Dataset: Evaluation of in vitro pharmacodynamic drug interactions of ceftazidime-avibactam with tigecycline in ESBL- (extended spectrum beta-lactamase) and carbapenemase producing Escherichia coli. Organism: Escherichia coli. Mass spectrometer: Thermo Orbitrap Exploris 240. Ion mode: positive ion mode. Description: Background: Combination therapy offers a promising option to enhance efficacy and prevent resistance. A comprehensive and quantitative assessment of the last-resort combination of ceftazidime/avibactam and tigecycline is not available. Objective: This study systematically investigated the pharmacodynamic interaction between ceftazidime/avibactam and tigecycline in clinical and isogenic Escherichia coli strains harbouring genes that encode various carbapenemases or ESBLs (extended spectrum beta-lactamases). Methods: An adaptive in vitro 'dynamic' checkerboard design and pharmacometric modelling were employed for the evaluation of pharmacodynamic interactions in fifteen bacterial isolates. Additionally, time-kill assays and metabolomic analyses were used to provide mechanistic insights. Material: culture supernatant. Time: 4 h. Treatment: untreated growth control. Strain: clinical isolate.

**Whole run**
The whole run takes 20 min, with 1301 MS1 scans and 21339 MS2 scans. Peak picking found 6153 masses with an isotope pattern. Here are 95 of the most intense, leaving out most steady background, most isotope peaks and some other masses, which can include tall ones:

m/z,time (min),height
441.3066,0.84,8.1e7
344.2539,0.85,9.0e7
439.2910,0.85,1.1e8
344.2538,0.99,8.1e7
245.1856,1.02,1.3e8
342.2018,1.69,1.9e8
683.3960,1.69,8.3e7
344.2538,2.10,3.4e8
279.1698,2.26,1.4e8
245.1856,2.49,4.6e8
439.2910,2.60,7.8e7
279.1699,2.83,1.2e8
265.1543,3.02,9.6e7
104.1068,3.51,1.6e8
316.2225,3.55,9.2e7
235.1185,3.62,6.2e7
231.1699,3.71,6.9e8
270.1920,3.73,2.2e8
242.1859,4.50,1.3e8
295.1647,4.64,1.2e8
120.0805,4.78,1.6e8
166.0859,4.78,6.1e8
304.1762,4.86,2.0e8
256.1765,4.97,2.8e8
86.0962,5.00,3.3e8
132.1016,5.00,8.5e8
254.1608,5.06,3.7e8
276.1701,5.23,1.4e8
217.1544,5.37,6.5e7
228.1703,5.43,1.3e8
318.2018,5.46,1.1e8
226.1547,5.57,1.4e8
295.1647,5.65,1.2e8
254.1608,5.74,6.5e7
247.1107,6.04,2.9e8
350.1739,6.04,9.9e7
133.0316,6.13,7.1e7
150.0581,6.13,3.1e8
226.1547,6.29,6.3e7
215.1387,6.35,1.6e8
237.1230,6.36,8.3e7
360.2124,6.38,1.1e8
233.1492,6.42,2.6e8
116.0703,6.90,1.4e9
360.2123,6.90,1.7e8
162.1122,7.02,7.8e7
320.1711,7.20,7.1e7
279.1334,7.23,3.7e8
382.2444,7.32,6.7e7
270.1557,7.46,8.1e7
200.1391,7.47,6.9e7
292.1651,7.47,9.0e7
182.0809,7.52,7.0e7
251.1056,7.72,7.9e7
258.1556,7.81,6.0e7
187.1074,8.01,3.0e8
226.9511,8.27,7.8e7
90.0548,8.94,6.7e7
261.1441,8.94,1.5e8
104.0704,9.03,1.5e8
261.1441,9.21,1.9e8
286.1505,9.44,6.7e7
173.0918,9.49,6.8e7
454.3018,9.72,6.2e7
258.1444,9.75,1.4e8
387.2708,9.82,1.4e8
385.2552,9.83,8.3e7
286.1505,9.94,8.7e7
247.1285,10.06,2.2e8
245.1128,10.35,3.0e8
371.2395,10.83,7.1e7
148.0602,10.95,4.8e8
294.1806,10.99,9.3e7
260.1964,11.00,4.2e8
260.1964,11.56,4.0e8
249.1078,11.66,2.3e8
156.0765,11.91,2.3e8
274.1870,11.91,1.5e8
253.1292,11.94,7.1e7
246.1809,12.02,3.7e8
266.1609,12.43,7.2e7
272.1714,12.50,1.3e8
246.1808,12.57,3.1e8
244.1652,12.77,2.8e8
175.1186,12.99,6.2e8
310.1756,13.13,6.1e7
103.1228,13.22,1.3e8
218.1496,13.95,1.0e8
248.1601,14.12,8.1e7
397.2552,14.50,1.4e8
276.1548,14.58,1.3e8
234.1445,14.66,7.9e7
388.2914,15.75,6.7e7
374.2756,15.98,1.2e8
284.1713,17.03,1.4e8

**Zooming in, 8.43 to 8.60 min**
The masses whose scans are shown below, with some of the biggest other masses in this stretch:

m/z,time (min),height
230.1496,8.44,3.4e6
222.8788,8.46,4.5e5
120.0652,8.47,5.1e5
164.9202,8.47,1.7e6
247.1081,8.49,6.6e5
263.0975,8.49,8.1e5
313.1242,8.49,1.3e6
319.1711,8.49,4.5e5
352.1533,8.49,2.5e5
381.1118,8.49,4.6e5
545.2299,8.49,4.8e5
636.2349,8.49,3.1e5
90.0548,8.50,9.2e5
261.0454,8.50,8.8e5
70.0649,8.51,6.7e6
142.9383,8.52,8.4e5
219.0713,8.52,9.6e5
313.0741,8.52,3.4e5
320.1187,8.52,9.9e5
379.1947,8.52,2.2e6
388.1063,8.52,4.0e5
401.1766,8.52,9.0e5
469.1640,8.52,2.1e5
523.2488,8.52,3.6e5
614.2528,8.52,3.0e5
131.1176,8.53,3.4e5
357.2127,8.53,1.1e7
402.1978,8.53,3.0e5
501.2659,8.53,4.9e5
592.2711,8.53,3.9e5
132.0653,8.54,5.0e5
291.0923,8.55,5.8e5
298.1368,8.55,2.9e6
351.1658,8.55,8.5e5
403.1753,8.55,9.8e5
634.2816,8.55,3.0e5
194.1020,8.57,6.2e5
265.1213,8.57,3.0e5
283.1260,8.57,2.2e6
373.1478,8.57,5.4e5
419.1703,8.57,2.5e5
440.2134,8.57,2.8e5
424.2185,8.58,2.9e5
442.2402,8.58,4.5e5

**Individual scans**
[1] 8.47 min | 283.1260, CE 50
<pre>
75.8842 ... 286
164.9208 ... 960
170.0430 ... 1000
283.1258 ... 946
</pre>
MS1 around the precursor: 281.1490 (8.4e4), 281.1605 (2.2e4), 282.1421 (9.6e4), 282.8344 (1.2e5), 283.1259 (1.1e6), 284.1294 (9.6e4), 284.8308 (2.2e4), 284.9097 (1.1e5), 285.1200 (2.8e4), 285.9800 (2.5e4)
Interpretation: Composition C11H20N2NaO5+; not identified further. This scan alone may not settle the call.

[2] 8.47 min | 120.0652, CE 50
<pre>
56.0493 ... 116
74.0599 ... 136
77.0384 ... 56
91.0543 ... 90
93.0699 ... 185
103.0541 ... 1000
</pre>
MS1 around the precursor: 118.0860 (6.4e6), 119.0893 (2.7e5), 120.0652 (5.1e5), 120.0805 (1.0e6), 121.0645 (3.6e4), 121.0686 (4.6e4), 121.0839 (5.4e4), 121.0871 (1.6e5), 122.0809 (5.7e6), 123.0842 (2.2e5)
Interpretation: Composition C4H10NO3+; not identified further. The spectrum may be mixed.

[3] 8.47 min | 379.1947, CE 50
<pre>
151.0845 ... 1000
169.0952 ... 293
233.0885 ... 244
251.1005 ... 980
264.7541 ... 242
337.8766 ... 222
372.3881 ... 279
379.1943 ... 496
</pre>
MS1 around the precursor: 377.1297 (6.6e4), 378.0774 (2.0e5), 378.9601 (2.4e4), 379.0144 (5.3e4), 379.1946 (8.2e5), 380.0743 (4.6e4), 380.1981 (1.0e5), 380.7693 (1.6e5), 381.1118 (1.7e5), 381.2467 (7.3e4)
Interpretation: C16H28N4NaO5+; most likely C16H28N4O5 as [M+Na]+. No structure assigned.
Peak assignments:
  151.0845 C6H12N2NaO+
  169.0952 C6H14N2NaO2+
  251.1005 C10H16N2NaO4+ (loss of C6H12N2O)
  379.1943 C16H28N4NaO5+ (precursor)
Chance of each structure for C16H28N4O5 [M+Na]+:
  PyroGlu-Val-Lys, CC(C)C(NC(=O)C1CCC(=O)N1)C(=O)NC(CCCCN)C(=O)O: 0.23
  CC(C)C1NC(=O)C(CCC(=O)NC(CCCCN)C(=O)O)NC1=O (in silico): 0.03
  none of these: 0.74

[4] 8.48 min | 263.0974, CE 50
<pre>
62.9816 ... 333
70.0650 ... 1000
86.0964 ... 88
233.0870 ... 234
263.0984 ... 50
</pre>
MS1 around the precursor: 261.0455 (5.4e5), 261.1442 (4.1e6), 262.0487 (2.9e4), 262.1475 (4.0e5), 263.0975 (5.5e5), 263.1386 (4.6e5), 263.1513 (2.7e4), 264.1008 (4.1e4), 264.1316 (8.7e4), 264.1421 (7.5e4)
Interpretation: Losses from the precursor: CH2O to 233.0870. Small ions: 70.0650 C4H8N+. Possible markers: 70.0650 (proline immonium).

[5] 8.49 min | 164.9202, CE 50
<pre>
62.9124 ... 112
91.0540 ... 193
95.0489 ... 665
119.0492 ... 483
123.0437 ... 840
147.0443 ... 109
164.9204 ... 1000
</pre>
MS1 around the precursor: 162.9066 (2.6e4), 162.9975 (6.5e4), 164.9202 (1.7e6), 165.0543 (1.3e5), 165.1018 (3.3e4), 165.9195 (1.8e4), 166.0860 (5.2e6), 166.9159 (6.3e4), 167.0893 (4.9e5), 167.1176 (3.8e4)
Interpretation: No annotation.

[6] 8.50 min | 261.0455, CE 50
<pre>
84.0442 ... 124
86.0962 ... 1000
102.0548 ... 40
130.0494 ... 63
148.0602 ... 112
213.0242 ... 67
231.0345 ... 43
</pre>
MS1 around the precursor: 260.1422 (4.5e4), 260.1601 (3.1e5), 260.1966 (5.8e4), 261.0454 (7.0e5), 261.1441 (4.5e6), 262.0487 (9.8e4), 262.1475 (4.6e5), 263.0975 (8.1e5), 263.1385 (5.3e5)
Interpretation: Formula candidates: C9H14N2O3PS+, score 0.67. Top candidate: [M+H]+ of C9H13N2O3PS. The spectrum may be mixed.

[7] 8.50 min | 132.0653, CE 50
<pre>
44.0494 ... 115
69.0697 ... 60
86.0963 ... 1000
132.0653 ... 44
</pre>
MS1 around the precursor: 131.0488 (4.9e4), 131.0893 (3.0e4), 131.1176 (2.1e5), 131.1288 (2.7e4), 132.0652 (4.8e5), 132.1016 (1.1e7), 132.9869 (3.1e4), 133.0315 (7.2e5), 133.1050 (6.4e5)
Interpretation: Composition C5H10NO3+; not identified further. Much of the strong signal is not assigned to this ion. The spectrum may be mixed.

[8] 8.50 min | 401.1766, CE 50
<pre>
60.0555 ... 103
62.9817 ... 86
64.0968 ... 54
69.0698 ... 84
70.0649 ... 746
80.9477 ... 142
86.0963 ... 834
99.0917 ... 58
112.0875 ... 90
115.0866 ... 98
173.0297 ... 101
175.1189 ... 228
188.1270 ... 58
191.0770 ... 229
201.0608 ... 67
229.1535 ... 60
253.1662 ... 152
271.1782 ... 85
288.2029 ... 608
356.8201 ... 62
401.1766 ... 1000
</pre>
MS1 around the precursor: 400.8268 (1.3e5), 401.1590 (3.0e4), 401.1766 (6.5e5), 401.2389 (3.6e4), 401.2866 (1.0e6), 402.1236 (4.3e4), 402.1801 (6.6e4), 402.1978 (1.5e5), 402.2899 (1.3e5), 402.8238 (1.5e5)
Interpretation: Appears at about the same time as scan 3, and the two masses fit one molecule, C16H28N4O5, as [M+Na]+ there and [M+2Na-H]+ here. Without that clue: Small ions: 115.0866 C5H11N2O+, 99.0917 C5H11N2+, 86.0963 C5H12N+, 70.0649 C4H8N+, 69.0698 C5H9+. Possible markers: 86.0963 (leucine or isoleucine immonium), 70.0649 (proline immonium). The spectrum may be mixed.

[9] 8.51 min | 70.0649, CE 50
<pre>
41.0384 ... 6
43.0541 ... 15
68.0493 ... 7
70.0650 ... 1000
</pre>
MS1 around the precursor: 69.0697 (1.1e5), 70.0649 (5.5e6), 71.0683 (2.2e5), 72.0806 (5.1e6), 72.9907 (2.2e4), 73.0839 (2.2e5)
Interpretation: Composition C4H8N+; not identified further.
Peak assignments:
  41.0384 C3H5+ (loss of CH3N)
  43.0541 C3H7+ (loss of HCN)
  70.0650 C4H8N+ (precursor)

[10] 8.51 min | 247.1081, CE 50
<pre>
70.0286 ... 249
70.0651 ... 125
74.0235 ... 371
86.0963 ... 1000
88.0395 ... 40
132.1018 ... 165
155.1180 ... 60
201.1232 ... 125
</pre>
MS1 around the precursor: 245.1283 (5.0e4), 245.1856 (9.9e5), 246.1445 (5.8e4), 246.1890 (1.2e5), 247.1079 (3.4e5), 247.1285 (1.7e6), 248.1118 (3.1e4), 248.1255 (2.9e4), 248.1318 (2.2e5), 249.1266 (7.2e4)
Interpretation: C8H20N2NaO3S+; most likely C8H20N2O3S as [M+Na]+. No structure assigned. This scan alone may not settle the call. The spectrum may be mixed.
Peak assignments:
  70.0286 C3H4NO+
  70.0651 C4H8N+
  74.0235 C2H4NO2+
  86.0963 C5H12N+ (loss of C3H8NNaO3S)
  88.0395 C3H6NO2+
  132.1018 C6H14NO2+ (loss of C2H6NNaOS)
  155.1180 C8H15N2O+
Chance of each structure for C8H20N2O3S [M+Na]+:
  3-[3-aminopropyl(dimethyl)azaniumyl]propane-1-sulfonate, C[N+](C)(CCCN)CCCS(=O)(=O)[O-]: 0.26
  none of these: 0.74

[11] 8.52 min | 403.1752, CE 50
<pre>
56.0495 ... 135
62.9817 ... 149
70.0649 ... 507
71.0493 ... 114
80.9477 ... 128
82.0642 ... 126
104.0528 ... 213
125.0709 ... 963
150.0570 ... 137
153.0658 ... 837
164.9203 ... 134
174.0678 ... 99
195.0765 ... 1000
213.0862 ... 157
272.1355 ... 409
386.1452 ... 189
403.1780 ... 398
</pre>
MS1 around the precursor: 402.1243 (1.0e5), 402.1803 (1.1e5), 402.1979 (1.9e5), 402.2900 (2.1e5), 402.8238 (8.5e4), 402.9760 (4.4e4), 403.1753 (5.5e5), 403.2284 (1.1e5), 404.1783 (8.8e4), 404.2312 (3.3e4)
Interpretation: Small ions: 153.0658 C7H9N2O2+, 125.0709 C6H9N2O+, 71.0493 C4H7O+, 70.0649 C4H8N+, 56.0495 C3H6N+. Possible markers: 70.0649 (proline immonium). Formula candidates: C23H23N4O3+, score 0.46; C15H27N6O5S+, score 0.46.

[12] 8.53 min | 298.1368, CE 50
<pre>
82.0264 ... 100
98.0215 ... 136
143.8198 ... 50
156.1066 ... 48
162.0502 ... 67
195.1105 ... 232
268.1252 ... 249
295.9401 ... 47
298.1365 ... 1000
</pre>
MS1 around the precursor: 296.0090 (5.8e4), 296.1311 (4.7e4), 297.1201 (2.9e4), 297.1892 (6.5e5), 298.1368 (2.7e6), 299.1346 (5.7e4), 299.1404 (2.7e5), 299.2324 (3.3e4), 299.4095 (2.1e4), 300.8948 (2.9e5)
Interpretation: C11H21N3NaO5+; most likely C11H21N3O5 as [M+Na]+. No structure assigned.
Peak assignments:
  82.0264 C2H5NNaO+
  98.0215 C2H5NNaO2+
  162.0502 C4H8N3O4+ (loss of C7H13NaO)
  195.1105 C8H16N2NaO2+ (loss of C3H5NO3)
  298.1365 C11H21N3NaO5+ (precursor)
Chance of each structure for C11H21N3O5 [M+Na]+:
  Ser-Ile-Gly, CCC(C)C(NC(=O)C(N)CO)C(=O)NCC(=O)O: 0.08
  Ser-Leu-Gly, CC(C)CC(NC(=O)C(N)CO)C(=O)NCC(=O)O: 0.04
  none of these: 0.88

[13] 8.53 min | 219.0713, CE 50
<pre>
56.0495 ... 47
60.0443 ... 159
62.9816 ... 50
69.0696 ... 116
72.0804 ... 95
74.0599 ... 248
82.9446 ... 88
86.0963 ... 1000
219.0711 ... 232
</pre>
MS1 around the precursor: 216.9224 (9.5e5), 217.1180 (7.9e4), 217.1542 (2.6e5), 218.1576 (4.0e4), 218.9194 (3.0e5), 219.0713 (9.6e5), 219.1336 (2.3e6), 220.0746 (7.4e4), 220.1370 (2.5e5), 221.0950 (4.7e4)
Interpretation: Small ions: 60.0443 C2H6NO+. The spectrum may be mixed.

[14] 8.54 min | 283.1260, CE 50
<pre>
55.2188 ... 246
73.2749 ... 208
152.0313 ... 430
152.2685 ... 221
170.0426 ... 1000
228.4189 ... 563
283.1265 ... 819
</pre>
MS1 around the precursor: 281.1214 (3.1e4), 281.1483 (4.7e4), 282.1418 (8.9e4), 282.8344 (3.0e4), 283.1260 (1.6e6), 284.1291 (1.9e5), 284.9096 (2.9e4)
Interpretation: Best ion formula, uncertain: C11H20N2NaO5+.
Peak assignments:
  152.0313 C5H7NNaO3+ (loss of C6H13NO2)
  170.0426 C5H9NNaO4+ (loss of C6H11NO)
  283.1265 C11H20N2NaO5+ (precursor)

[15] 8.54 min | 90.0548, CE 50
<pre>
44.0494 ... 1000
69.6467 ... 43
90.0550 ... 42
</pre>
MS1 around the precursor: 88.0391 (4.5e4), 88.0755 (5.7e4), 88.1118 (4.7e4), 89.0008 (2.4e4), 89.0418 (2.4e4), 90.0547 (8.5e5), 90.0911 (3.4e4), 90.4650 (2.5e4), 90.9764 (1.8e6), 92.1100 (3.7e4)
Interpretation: C3H8NO2+; most likely C3H7NO2 as [M+H]+. No structure assigned. This scan alone may not settle the call.
Peak assignments:
  44.0494 C2H6N+ (loss of CH2O2)
  90.0550 C3H8NO2+ (precursor)
Chance of each structure for C3H7NO2 [M+H]+:
  Alanine, CC(N)C(=O)O: 0.31
  Sarcosine, CNCC(=O)O: 0.03
  none of these: 0.66

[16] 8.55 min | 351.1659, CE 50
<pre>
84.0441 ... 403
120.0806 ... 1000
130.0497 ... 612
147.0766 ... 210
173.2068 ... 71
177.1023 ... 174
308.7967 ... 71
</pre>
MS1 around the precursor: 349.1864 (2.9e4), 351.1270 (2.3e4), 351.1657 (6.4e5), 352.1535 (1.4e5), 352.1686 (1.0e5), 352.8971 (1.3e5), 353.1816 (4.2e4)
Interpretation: [M+H]+ of C16H22N4O5; probably Gly-Phe-Gln, NCC(=O)NC(Cc1ccccc1)C(=O)NC(CCC(N)=O)C(=O)O or a near isomer. Class: Carboxylic acids and derivatives.
Peak assignments:
  84.0441 C4H6NO+
  120.0806 C8H10N+
  130.0497 C5H8NO3+
  147.0766 C5H11N2O3+
  177.1023 C10H13N2O+ (loss of C6H10N2O4)

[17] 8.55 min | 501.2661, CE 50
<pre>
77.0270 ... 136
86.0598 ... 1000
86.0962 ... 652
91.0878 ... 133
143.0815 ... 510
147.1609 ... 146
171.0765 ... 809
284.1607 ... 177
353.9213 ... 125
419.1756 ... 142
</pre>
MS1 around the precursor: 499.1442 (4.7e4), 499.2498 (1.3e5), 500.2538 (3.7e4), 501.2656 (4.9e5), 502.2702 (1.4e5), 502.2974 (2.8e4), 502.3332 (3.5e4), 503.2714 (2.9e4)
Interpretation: Small ions: 171.0765 C7H11N2O3+, 143.0815 C6H11N2O2+, 86.0962 C5H12N+, 86.0598 C4H8NO+. Possible markers: 86.0962 (leucine or isoleucine immonium).

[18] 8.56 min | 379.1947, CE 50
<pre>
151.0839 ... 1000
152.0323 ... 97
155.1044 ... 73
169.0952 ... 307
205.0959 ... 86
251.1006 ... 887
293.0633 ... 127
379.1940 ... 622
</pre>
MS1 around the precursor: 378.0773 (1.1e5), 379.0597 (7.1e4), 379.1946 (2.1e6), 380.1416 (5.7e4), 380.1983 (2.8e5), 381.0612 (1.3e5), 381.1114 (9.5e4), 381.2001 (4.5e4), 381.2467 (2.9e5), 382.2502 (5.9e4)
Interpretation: Best ion formula, uncertain: C16H28N4NaO5+.
Peak assignments:
  151.0839 C6H12N2NaO+
  152.0323 C5H7NNaO3+
  155.1044 C7H16NaO2+
  169.0952 C6H14N2NaO2+
  251.1006 C10H16N2NaO4+ (loss of C6H12N2O)
  379.1940 C16H28N4NaO5+ (precursor)
Chance of each structure for C16H28N4O5 [M+Na]+:
  PyroGlu-Val-Lys, CC(C)C(NC(=O)C1CCC(=O)N1)C(=O)NC(CCCCN)C(=O)O: 0.21
  none of these: 0.79

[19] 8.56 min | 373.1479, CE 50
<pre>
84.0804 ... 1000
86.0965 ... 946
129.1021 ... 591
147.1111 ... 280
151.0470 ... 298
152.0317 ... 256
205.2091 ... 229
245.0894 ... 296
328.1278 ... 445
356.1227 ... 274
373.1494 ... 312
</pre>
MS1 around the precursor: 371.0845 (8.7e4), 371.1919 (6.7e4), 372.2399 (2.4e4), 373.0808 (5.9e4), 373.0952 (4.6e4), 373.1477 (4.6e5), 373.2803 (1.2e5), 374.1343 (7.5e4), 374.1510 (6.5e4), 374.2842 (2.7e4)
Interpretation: Appears at about the same time as scan 16, and together they fit one molecule, C16H22N4O5, as [M+H]+ there and [M+Na]+ here. The ion is then C16H22N4NaO5+.
Peak assignments:
  84.0804 C5H10N+
  86.0965 C5H12N+
  129.1021 C6H13N2O+
  152.0317 C5H7NNaO3+
  245.0894 C11H14N2NaO3+ (loss of C5H8N2O2)
  373.1494 C16H22N4NaO5+ (precursor)

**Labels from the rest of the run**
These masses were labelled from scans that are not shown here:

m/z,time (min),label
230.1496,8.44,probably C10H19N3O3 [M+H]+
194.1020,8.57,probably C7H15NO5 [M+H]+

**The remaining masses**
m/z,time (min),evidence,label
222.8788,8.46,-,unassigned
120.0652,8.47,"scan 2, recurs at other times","probably C4H10NO3+ (the spectrum may be mixed) (perhaps background, or a peak's tail)"
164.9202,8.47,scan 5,unassigned
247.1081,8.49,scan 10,probably C8H20N2O3S [M+Na]+ (the spectrum may be mixed)
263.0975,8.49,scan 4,unassigned
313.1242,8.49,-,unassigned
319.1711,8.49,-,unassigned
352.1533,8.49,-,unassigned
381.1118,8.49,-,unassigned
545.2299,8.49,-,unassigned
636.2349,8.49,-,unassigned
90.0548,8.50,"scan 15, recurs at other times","probably C3H7NO2 [M+H]+ (perhaps background, or a peak's tail)"
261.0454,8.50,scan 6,unassigned
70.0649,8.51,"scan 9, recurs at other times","C4H8N+ (perhaps background, or a peak's tail)"
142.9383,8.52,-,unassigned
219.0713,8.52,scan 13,unassigned
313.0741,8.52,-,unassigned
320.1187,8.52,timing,probably [M+2Na-H]+ of the molecule that gives 298.1368 (C11H21N3O5)
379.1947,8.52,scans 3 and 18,probably C16H28N4O5 [M+Na]+
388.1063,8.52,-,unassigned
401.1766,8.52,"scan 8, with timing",probably [M+2Na-H]+ of the molecule that gives 379.1947 (C16H28N4O5)
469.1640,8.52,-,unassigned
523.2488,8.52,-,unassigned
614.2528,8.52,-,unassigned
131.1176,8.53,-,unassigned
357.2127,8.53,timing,probably [M+H]+ of the molecule that gives 379.1947 (C16H28N4O5)
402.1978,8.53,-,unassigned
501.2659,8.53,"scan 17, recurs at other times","unassigned (perhaps background, or a peak's tail)"
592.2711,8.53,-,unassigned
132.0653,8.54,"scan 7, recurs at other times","probably C5H10NO3+ (the spectrum may be mixed) (perhaps background, or a peak's tail)"
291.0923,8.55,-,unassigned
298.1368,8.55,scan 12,probably C11H21N3O5 [M+Na]+
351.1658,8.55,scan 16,"likely Gly-Phe-Gln or an isomer, C16H22N4O5 [M+H]+"
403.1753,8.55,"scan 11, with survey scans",probably an isotope peak of 401.1766
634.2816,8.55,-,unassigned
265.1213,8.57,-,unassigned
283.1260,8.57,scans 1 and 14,probably C11H20N2NaO5+
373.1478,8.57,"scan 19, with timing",probably [M+Na]+ of the molecule that gives 351.1658 (likely Gly-Phe-Gln or an isomer)
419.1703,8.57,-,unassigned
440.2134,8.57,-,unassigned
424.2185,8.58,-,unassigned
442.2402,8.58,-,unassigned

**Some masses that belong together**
- At 8.52 min, 3 masses probably come from one molecule, C16H28N4O5: 379.1947 [M+Na]+, 357.2127 [M+H]+ and 401.1766 [M+2Na-H]+.
- At 8.55 min, 2 masses probably come from one molecule, likely Gly-Phe-Gln or an isomer (C16H22N4O5): 351.1658 [M+H]+ and 373.1478 [M+Na]+.
- At 8.55 min, 2 masses probably come from one molecule, C11H21N3O5: 298.1368 [M+Na]+ and 320.1187 [M+2Na-H]+.